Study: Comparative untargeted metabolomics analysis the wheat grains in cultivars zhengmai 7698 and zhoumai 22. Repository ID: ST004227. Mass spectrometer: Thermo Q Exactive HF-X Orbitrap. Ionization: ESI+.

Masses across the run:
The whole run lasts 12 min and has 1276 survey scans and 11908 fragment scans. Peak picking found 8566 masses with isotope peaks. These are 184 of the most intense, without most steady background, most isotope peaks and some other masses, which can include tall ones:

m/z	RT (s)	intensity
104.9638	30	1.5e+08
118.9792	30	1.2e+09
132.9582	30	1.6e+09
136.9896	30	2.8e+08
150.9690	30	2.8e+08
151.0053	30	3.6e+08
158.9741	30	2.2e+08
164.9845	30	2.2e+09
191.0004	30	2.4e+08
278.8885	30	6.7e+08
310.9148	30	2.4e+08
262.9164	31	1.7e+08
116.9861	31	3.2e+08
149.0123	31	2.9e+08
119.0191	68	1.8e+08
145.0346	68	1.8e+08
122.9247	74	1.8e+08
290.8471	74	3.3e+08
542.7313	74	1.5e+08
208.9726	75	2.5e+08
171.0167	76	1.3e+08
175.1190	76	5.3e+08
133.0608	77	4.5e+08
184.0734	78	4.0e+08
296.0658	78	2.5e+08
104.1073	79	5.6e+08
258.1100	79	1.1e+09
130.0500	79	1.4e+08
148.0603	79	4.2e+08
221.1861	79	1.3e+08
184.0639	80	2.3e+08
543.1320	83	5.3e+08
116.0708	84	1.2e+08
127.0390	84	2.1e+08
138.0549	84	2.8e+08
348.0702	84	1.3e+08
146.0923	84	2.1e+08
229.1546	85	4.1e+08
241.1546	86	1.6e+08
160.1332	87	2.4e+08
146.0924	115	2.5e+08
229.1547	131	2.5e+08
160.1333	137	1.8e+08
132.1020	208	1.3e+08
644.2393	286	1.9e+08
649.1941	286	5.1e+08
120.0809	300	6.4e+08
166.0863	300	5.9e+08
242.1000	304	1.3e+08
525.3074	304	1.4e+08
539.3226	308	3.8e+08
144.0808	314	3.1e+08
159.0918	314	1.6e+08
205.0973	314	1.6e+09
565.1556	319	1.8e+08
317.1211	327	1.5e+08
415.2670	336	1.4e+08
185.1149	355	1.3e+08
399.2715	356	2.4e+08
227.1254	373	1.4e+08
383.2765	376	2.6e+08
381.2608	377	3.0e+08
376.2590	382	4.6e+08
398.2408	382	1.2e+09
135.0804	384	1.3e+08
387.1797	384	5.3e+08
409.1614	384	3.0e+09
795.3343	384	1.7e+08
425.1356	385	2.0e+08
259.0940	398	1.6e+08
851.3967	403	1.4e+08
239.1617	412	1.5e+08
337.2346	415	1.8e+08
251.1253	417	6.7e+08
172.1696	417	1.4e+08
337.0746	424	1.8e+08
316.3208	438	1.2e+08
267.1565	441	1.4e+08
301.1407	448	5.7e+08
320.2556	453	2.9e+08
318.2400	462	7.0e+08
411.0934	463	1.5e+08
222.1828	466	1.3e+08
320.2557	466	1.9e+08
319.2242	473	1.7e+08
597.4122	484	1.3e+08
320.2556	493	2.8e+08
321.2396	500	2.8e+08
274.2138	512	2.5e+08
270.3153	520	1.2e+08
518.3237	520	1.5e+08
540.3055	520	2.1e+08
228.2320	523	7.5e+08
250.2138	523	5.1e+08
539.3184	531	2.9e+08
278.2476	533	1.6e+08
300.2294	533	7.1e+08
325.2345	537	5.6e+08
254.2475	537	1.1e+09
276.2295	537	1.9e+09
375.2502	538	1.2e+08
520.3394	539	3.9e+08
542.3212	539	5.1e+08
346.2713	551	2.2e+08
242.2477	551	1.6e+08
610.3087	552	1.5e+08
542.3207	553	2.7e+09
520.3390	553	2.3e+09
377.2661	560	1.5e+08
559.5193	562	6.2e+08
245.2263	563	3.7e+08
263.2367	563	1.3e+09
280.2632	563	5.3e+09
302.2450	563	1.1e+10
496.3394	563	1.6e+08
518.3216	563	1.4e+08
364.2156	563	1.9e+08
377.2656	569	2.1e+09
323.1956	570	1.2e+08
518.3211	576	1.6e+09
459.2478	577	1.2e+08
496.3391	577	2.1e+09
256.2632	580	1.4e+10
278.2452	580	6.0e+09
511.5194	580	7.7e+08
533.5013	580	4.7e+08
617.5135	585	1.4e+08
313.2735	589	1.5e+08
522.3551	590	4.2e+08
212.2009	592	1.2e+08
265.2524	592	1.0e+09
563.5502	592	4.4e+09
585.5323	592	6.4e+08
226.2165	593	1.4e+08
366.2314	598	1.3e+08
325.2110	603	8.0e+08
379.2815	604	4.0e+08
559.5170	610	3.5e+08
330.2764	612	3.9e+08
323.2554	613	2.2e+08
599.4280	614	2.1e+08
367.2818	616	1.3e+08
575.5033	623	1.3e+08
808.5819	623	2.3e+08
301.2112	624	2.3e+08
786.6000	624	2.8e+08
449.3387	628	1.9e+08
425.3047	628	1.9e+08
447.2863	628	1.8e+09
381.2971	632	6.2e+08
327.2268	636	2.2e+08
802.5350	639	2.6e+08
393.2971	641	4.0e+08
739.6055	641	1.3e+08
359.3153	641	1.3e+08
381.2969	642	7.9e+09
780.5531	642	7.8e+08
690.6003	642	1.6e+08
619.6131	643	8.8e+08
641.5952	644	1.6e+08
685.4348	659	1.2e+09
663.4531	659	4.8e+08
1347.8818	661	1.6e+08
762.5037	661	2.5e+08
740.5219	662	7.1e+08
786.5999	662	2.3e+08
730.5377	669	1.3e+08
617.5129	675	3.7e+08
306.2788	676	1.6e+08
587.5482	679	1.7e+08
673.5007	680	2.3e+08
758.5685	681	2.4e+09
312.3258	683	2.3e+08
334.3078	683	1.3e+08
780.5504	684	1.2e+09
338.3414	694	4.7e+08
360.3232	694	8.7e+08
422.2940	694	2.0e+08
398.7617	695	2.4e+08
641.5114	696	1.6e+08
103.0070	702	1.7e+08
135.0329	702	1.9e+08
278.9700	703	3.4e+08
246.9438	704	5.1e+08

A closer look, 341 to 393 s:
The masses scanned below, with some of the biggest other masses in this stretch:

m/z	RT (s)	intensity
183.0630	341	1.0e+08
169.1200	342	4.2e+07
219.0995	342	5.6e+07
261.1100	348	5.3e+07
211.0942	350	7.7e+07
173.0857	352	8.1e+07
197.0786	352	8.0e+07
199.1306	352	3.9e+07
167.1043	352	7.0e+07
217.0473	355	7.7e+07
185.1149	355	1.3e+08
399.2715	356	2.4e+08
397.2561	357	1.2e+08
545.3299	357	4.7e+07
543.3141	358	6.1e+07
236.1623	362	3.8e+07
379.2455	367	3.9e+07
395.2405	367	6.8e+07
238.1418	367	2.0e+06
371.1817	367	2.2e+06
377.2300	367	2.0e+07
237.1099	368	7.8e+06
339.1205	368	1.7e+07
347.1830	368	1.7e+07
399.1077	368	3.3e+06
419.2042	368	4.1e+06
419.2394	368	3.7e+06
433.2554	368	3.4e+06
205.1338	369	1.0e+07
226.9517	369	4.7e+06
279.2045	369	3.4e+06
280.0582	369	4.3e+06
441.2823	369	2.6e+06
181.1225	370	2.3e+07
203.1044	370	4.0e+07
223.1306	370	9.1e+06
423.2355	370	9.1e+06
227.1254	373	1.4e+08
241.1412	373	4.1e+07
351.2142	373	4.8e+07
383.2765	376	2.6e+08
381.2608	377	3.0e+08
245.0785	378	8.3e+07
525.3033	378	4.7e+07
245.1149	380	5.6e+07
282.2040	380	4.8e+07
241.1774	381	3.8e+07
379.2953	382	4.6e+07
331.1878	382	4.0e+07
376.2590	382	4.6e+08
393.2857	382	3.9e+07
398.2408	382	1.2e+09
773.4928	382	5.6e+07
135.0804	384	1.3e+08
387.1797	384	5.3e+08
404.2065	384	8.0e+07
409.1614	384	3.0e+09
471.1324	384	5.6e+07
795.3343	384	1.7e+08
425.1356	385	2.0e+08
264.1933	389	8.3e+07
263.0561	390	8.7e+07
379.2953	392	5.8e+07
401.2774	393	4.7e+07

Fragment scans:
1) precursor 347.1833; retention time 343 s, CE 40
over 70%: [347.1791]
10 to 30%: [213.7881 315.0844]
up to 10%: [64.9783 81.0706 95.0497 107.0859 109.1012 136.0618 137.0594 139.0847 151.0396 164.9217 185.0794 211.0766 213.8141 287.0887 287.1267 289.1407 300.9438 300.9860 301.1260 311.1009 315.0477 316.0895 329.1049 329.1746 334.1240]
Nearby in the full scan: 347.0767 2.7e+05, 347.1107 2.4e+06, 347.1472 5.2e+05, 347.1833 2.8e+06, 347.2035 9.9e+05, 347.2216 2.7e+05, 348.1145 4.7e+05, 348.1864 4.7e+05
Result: Small ions: 109.1012 C8H13+, 107.0859 C8H11+, 95.0497 C6H7O+, 81.0706 C6H9+. The spectrum may be mixed.

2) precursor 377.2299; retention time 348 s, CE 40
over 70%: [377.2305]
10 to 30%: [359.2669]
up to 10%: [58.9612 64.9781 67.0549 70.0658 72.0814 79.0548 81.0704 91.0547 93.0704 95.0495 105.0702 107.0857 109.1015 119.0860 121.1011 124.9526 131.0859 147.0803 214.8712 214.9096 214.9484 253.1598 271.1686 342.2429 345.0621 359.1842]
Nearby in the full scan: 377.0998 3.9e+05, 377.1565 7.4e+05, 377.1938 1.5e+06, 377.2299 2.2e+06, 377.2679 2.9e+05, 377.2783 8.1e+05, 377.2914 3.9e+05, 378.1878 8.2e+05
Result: Small ions: 131.0859 C10H11+, 121.1011 C9H13+, 119.0860 C9H11+, 109.1015 C8H13+, 107.0857 C8H11+, 105.0702 C8H9+, 95.0495 C6H7O+, 93.0704 C7H9+, 91.0547 C7H7+, 81.0704 C6H9+, 79.0548 C6H7+, 72.0814 C4H10N+, 70.0658 C4H8N+, 67.0549 C5H7+. The spectrum may be mixed.

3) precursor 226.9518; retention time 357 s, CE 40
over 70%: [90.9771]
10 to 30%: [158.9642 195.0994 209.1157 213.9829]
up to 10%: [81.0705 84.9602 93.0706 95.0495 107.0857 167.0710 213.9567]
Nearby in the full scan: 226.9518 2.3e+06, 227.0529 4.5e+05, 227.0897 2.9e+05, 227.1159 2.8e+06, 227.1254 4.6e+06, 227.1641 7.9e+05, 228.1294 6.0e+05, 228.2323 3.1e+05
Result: Reads as salt cluster ion. This scan alone may not settle the call. Estimated probability 0.95. The spectrum may be mixed.

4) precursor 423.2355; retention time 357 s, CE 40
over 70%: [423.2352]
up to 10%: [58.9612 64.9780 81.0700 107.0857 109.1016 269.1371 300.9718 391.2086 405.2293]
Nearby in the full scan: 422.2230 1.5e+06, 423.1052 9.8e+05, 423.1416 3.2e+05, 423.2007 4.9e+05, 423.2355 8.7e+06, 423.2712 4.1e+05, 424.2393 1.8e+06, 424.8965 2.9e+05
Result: Ion C21H36NaO7+, likely [M+Na]+ of C21H36O7; structure open. Estimated probability 0.82.
Peak assignments:
  m/z 81.0700 C6H9+
  m/z 107.0857 C8H11+
  m/z 109.1016 C8H13+
  m/z 269.1371 C12H22NaO5+ loss of C9H14O2
  m/z 391.2086 C20H32NaO6+ loss of CH4O
  m/z 423.2352 precursor

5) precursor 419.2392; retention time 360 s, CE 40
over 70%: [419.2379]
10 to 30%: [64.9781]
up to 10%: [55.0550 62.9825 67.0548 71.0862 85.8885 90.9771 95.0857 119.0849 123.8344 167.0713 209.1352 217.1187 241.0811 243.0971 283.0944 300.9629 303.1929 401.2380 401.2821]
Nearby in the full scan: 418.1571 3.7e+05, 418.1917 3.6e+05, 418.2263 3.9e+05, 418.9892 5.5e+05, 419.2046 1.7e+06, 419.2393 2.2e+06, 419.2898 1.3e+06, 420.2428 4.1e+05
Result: Small ions: 167.0713 C9H11O3+, 95.0857 C7H11+, 71.0862 C5H11+, 67.0548 C5H7+, 55.0550 C4H7+. The spectrum may be mixed.

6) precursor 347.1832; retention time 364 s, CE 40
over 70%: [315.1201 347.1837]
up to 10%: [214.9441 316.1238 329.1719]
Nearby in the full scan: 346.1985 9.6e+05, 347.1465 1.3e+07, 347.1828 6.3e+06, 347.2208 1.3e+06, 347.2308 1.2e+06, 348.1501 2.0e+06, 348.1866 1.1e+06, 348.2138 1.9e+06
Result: Tentative composition C18H28NaO5+. Another ion of the same compound would help confirm this. The spectrum may be mixed.

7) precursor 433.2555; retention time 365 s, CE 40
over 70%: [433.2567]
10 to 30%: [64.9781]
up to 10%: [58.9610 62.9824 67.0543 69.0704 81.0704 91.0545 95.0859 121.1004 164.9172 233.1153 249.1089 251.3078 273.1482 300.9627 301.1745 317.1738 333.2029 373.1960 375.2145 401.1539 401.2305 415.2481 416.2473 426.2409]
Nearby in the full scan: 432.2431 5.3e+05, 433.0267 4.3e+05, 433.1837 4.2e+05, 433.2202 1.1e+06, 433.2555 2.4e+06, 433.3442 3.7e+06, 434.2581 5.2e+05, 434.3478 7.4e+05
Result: Ion C23H38NaO6+, likely [M+Na]+ of C23H38O6; structure open. The spectrum may be mixed.

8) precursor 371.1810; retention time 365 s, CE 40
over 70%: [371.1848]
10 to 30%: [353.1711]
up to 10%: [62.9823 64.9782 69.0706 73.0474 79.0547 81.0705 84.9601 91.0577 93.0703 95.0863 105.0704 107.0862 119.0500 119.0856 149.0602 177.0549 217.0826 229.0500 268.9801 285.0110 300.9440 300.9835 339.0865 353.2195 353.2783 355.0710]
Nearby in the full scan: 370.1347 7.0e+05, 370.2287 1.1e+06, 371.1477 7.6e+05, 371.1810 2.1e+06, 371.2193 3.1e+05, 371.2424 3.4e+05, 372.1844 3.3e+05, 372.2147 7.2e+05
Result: Neutral losses: H2O to 353.1711. Small ions: 119.0856 C9H11+, 107.0862 C8H11+, 105.0704 C8H9+, 95.0863 C7H11+, 93.0703 C7H9+, 81.0705 C6H9+, 79.0547 C6H7+, 69.0706 C5H9+.

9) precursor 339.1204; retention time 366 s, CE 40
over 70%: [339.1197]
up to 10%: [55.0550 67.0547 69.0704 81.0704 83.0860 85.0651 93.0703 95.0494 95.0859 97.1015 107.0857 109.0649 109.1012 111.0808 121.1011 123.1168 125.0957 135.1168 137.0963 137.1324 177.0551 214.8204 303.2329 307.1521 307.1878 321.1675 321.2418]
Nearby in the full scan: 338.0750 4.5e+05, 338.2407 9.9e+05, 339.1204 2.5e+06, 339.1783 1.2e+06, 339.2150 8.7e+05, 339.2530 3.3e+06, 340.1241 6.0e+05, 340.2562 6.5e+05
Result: Ion C18H20NaO5+, likely [M+Na]+ of C18H20O5; structure open. Estimated probability 0.80. The spectrum may be mixed.
Peak assignments:
  m/z 55.0550 C4H7+
  m/z 67.0547 C5H7+
  m/z 69.0704 C5H9+
  m/z 81.0704 C6H9+
  m/z 83.0860 C6H11+
  m/z 85.0651 C5H9O+
  m/z 93.0703 C7H9+
  m/z 95.0494 C6H7O+
  m/z 95.0859 C7H11+
  m/z 97.1015 C7H13+
  m/z 107.0857 C8H11+
  m/z 109.0649 C7H9O+
  m/z 109.1012 C8H13+
  m/z 111.0808 C7H11O+
  m/z 121.1011 C9H13+
  m/z 123.1168 C9H15+
  m/z 125.0957 C8H13O+
  m/z 135.1168 C10H15+
  m/z 137.0963 C9H13O+
  m/z 137.1324 C10H17+
  m/z 177.0551 C10H9O3+ loss of C8H11NaO2
  m/z 339.1197 precursor

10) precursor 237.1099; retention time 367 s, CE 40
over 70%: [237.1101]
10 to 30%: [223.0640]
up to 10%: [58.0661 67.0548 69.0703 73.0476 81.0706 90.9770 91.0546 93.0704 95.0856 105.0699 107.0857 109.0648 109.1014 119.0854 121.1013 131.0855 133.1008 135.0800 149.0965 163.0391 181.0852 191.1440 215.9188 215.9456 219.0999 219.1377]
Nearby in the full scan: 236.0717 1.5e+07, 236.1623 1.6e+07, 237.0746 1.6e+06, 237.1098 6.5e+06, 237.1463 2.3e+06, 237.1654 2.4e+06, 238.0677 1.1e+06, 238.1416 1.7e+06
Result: Ion C11H18NaO4+, likely [M+Na]+ of C11H18O4; structure open. Estimated probability 0.86. The spectrum may be mixed.
Peak assignments:
  m/z 67.0548 C5H7+ loss of C6H11NaO4
  m/z 69.0703 C5H9+ loss of C6H9NaO4
  m/z 81.0706 C6H9+ loss of C5H9NaO4
  m/z 91.0546 C7H7+
  m/z 93.0704 C7H9+ loss of C4H9NaO4
  m/z 95.0856 C7H11+ loss of C4H7NaO4
  m/z 105.0699 C8H9+
  m/z 107.0857 C8H11+ loss of C3H7NaO4
  m/z 109.0648 C7H9O+ loss of C4H9NaO3
  m/z 109.1014 C8H13+ loss of C3H5NaO4
  m/z 119.0854 C9H11+
  m/z 121.1013 C9H13+ loss of C2H5NaO4
  m/z 131.0855 C10H11+
  m/z 133.1008 C10H13+
  m/z 135.0800 C9H11O+
  m/z 149.0965 C10H13O+
  m/z 219.0999 C11H16NaO3+ loss of H2O
  m/z 237.1101 precursor

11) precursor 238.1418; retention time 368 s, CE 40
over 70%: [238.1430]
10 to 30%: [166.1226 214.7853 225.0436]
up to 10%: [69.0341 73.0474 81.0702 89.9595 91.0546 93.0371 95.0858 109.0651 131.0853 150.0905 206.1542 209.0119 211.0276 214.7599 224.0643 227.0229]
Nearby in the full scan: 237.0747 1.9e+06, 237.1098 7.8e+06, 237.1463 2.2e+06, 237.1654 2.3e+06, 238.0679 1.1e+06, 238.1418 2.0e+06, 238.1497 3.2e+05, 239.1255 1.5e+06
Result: Small ions: 131.0853 C10H11+, 95.0858 C7H11+, 81.0702 C6H9+, 69.0341 C4H5O+. The spectrum may be mixed.

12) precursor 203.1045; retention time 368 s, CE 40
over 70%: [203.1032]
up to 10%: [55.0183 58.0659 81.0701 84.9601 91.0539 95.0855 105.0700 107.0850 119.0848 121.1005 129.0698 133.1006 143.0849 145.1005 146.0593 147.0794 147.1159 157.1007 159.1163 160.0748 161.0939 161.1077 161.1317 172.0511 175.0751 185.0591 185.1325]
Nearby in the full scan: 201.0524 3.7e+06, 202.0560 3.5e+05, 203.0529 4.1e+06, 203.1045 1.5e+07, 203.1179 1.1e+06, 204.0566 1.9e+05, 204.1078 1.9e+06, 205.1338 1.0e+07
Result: Small ions: 161.1077 C10H13N2+, 129.0698 C10H9+, 105.0700 C8H9+, 95.0855 C7H11+, 91.0539 C7H7+, 81.0701 C6H9+, 58.0659 C3H8N+, 55.0183 C3H3O+.

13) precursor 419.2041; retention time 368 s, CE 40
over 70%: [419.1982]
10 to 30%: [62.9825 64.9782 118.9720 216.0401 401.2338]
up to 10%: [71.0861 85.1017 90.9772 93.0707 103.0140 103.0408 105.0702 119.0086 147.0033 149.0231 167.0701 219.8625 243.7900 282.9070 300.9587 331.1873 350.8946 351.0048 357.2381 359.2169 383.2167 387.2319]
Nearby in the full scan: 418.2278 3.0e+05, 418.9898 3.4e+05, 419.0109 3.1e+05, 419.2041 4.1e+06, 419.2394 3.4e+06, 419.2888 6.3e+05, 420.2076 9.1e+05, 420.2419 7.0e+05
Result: Small ions: 105.0702 C8H9+, 93.0707 C7H9+, 85.1017 C6H13+, 71.0861 C5H11+. The spectrum may be mixed.

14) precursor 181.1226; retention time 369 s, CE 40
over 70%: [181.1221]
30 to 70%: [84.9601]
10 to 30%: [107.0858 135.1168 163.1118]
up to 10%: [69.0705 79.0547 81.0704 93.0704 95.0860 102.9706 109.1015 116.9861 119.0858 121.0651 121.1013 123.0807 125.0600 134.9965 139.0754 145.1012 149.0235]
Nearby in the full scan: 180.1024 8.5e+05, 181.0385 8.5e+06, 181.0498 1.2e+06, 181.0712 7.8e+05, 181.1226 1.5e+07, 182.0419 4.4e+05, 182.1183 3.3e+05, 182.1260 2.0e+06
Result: Tentatively Dihydroactinidiolide, CC1(C)CCCC2(C)OC(=O)C=C12 (C11H16O2, [M+H]+). Estimated probability 0.57.
Chance of each structure for C11H16O2 [M+H]+:
  Dihydroactinidiolide, CC1(C)CCCC2(C)OC(=O)C=C12 (57%)
  6,6,8-trimethyl-2-oxabicyclo[3.3.1]non-7-en-3-one, CC1=CC(C)(C)C2CC(=O)OC1C2 (5%)
  CC1=C(C)C2(C)CC(=O)OC2(C)C1 (3%)
  2-(3,3-dimethyl-2-bicyclo[2.2.1]heptanylidene)acetic acid, CC1(C)C(=CC(=O)O)C2CCC1C2 (3%)
  other (32%)
Peak assignments:
  m/z 79.0547 C6H7+ loss of C5H10O2
  m/z 81.0704 C6H9+ loss of C5H8O2
  m/z 93.0704 C7H9+ loss of C4H8O2
  m/z 95.0860 C7H11+ loss of C4H6O2
  m/z 107.0858 C8H11+ loss of C3H6O2
  m/z 121.0651 C8H9O+ loss of C3H8O
  m/z 121.1013 C9H13+ loss of C2H4O2
  m/z 123.0807 C8H11O+ loss of C3H6O
  m/z 125.0600 C7H9O2+ loss of C4H8
  m/z 135.1168 C10H15+ loss of CH2O2
  m/z 139.0754 C8H11O2+ loss of C3H6
  m/z 145.1012 C11H13+ loss of 2 H2O
  m/z 163.1118 C11H15O+ loss of H2O
  m/z 181.1221 precursor

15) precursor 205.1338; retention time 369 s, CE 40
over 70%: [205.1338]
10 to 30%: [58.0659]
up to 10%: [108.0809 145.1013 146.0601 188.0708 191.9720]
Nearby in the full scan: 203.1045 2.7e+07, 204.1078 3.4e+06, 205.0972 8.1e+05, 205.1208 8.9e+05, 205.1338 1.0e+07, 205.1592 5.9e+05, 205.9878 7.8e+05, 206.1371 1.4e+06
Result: Ion C12H17N2O+, likely [M+H]+ of C12H16N2O; structure open. Estimated probability 0.86.
Chance of each structure for C12H16N2O [M+H]+:
  N-Methylcytisine, CN1CC2CC(C1)c1cccc(=O)n1C2 (16%)
  other (84%)
Peak assignments:
  m/z 58.0659 C3H8N+ loss of C9H9NO
  m/z 146.0601 C9H8NO+ loss of C3H9N
  m/z 205.1338 precursor

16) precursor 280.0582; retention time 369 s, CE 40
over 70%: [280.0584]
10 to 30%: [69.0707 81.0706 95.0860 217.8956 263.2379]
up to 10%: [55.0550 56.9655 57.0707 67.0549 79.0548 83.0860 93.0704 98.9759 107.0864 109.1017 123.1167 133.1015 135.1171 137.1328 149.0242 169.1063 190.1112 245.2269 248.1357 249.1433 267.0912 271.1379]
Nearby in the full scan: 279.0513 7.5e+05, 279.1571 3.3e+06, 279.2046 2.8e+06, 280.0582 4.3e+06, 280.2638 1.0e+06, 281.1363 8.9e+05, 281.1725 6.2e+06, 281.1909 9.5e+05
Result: Small ions: 95.0860 C7H11+, 93.0704 C7H9+, 83.0860 C6H11+, 81.0706 C6H9+, 79.0548 C6H7+, 69.0707 C5H9+, 67.0549 C5H7+, 57.0707 C4H9+, 55.0550 C4H7+.

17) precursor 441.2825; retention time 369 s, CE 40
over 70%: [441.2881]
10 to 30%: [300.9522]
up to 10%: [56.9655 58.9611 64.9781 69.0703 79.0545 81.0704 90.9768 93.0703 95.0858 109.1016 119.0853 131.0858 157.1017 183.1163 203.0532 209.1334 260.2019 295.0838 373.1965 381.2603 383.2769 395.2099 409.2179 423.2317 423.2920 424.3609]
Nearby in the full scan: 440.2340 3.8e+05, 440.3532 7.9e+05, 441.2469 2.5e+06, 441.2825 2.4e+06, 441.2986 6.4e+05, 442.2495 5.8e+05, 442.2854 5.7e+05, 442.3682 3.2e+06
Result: Small ions: 157.1017 C12H13+, 131.0858 C10H11+, 119.0853 C9H11+, 109.1016 C8H13+, 95.0858 C7H11+, 93.0703 C7H9+, 81.0704 C6H9+, 79.0545 C6H7+, 69.0703 C5H9+. The spectrum may be mixed.

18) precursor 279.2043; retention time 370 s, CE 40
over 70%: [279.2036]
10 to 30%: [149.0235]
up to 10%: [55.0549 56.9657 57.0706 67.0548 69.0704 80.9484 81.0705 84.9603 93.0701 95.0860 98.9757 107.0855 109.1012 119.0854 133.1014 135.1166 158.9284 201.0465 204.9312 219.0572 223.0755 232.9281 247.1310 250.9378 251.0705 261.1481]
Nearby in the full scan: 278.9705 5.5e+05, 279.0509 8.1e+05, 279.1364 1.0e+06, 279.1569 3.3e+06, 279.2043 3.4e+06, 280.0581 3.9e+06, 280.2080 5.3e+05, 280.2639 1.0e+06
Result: Small ions: 109.1012 C8H13+, 95.0860 C7H11+, 81.0705 C6H9+, 69.0704 C5H9+, 67.0548 C5H7+, 57.0706 C4H9+, 55.0549 C4H7+. The spectrum may be mixed.

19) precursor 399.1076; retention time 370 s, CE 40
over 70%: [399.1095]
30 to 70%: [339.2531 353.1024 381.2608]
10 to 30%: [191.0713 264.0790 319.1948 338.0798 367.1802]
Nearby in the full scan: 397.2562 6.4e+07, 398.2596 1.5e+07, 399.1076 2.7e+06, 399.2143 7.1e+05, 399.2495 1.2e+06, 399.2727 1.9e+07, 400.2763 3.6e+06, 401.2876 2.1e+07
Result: Ion C21H19O8+, likely [M+H]+ of C21H18O8; structure open. The spectrum may be mixed.

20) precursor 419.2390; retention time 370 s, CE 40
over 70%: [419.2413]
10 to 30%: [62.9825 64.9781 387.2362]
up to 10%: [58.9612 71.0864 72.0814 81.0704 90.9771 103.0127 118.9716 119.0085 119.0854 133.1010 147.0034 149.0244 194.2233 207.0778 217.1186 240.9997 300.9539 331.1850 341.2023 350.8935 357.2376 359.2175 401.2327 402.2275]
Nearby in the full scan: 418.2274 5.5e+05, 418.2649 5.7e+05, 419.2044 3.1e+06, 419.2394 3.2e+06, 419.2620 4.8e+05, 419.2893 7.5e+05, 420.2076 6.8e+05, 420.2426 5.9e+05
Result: Small ions: 133.1010 C10H13+, 119.0854 C9H11+, 81.0704 C6H9+, 72.0814 C4H10N+, 71.0864 C5H11+. The spectrum may be mixed.

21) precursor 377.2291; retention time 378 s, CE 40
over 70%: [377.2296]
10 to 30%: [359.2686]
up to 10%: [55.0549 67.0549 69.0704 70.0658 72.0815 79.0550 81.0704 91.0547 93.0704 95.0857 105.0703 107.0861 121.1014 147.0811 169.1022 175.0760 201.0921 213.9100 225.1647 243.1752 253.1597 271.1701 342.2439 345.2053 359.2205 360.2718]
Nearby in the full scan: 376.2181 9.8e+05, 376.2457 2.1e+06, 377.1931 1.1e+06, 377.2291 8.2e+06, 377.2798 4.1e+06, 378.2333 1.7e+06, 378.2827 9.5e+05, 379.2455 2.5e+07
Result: Tentative composition C20H34NaO5+.

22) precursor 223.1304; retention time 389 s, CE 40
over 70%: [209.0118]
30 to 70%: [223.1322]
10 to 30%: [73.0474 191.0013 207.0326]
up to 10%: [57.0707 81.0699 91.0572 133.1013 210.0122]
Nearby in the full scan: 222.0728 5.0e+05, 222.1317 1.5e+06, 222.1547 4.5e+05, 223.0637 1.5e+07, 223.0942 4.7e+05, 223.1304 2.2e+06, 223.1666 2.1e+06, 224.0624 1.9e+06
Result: Tentative composition C11H20NaO3+. Another ion of the same compound would help confirm this. The spectrum may be mixed.

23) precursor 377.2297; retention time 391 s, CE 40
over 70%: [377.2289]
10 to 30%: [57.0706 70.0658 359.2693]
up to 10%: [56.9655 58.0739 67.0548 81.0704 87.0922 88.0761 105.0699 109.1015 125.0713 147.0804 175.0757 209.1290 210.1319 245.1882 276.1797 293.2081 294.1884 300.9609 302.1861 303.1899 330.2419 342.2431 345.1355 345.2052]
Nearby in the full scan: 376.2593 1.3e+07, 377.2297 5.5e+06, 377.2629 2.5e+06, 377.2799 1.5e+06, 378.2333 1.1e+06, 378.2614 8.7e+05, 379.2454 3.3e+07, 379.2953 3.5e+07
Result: Small ions: 125.0713 C6H9N2O+, 109.1015 C8H13+, 105.0699 C8H9+, 88.0761 C4H10NO+, 87.0922 C4H11N2+, 81.0704 C6H9+, 70.0658 C4H8N+, 67.0548 C5H7+, 57.0706 C4H9+.

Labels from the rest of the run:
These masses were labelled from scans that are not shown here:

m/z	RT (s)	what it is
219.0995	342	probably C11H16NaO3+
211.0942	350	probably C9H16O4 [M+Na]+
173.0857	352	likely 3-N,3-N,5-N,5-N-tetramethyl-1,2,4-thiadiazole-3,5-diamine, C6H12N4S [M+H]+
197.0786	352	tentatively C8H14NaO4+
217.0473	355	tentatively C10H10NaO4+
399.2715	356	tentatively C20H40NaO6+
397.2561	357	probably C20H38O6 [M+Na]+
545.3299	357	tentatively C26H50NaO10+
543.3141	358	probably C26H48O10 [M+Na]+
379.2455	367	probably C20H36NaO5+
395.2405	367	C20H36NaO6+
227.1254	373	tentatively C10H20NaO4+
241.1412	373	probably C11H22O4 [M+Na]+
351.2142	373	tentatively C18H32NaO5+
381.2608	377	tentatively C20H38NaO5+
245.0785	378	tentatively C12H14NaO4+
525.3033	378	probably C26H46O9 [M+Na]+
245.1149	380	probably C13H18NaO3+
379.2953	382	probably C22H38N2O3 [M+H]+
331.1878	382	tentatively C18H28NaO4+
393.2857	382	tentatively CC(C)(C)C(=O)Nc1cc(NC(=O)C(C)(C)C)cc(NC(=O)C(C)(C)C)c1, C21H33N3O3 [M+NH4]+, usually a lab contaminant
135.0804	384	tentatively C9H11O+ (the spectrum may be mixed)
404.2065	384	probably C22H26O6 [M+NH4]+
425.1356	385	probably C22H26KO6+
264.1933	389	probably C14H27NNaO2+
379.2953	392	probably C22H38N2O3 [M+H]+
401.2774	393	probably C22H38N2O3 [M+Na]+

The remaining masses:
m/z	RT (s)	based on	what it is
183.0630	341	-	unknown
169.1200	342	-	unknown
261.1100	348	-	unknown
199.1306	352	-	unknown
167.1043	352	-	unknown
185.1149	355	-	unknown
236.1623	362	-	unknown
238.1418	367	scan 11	unknown
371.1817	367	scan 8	unknown
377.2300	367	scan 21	tentatively C20H34NaO5+
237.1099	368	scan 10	probably C11H18O4 [M+Na]+ (the spectrum may be mixed)
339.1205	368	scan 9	probably C18H20O5 [M+Na]+ (the spectrum may be mixed)
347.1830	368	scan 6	tentatively C18H28NaO5+ (the spectrum may be mixed)
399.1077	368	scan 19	probably C21H18O8 [M+H]+ (the spectrum may be mixed)
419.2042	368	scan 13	unknown
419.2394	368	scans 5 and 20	unknown
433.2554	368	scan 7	probably C23H38O6 [M+Na]+ (the spectrum may be mixed)
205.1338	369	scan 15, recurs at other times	probably C12H16N2O [M+H]+ (perhaps background, or a peak's tail)
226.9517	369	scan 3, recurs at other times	probably a salt cluster ion (perhaps background, or a peak's tail)
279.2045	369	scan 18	unknown
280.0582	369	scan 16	unknown
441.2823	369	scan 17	unknown
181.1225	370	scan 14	tentatively Dihydroactinidiolide, C11H16O2 [M+H]+
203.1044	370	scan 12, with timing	probably [M+Na]+ of the molecule that gives 181.1225 (tentatively Dihydroactinidiolide)
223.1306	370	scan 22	tentatively C11H20NaO3+ (the spectrum may be mixed)
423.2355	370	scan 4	probably C21H36O7 [M+Na]+
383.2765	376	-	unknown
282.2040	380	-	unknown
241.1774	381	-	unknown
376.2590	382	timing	probably [M+H]+ of the molecule that gives 393.2857 (C21H33N3O3), usually a lab contaminant
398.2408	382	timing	probably [M+Na]+ of the molecule that gives 393.2857 (C21H33N3O3), usually a lab contaminant
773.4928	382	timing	probably [2M+Na]+ of the molecule that gives 393.2857 (C21H33N3O3), usually a lab contaminant
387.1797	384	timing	probably [M+H]+ of the molecule that gives 404.2065 (C22H26O6)
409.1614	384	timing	probably [M+Na]+ of the molecule that gives 404.2065 (C22H26O6)
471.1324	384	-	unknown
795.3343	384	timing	probably [2M+Na]+ of the molecule that gives 404.2065 (C22H26O6)
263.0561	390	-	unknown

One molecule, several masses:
- At 370 s, 2 masses probably come from one molecule, tentatively Dihydroactinidiolide (C11H16O2): 181.1225 [M+H]+ and 203.1044 [M+Na]+.
- At 382 s, 4 masses probably come from one molecule, tentatively CC(C)(C)C(=O)Nc1cc(NC(=O)C(C)(C)C)cc(NC(=O)C(C)(C)C)c1 (C21H33N3O3), usually a lab contaminant: 393.2857 [M+NH4]+, 376.2590 [M+H]+, 398.2408 [M+Na]+ and 773.4928 [2M+Na]+.
- At 384 s, 4 masses probably come from one molecule, C22H26O6: 404.2065 [M+NH4]+, 387.1797 [M+H]+, 409.1614 [M+Na]+ and 795.3343 [2M+Na]+.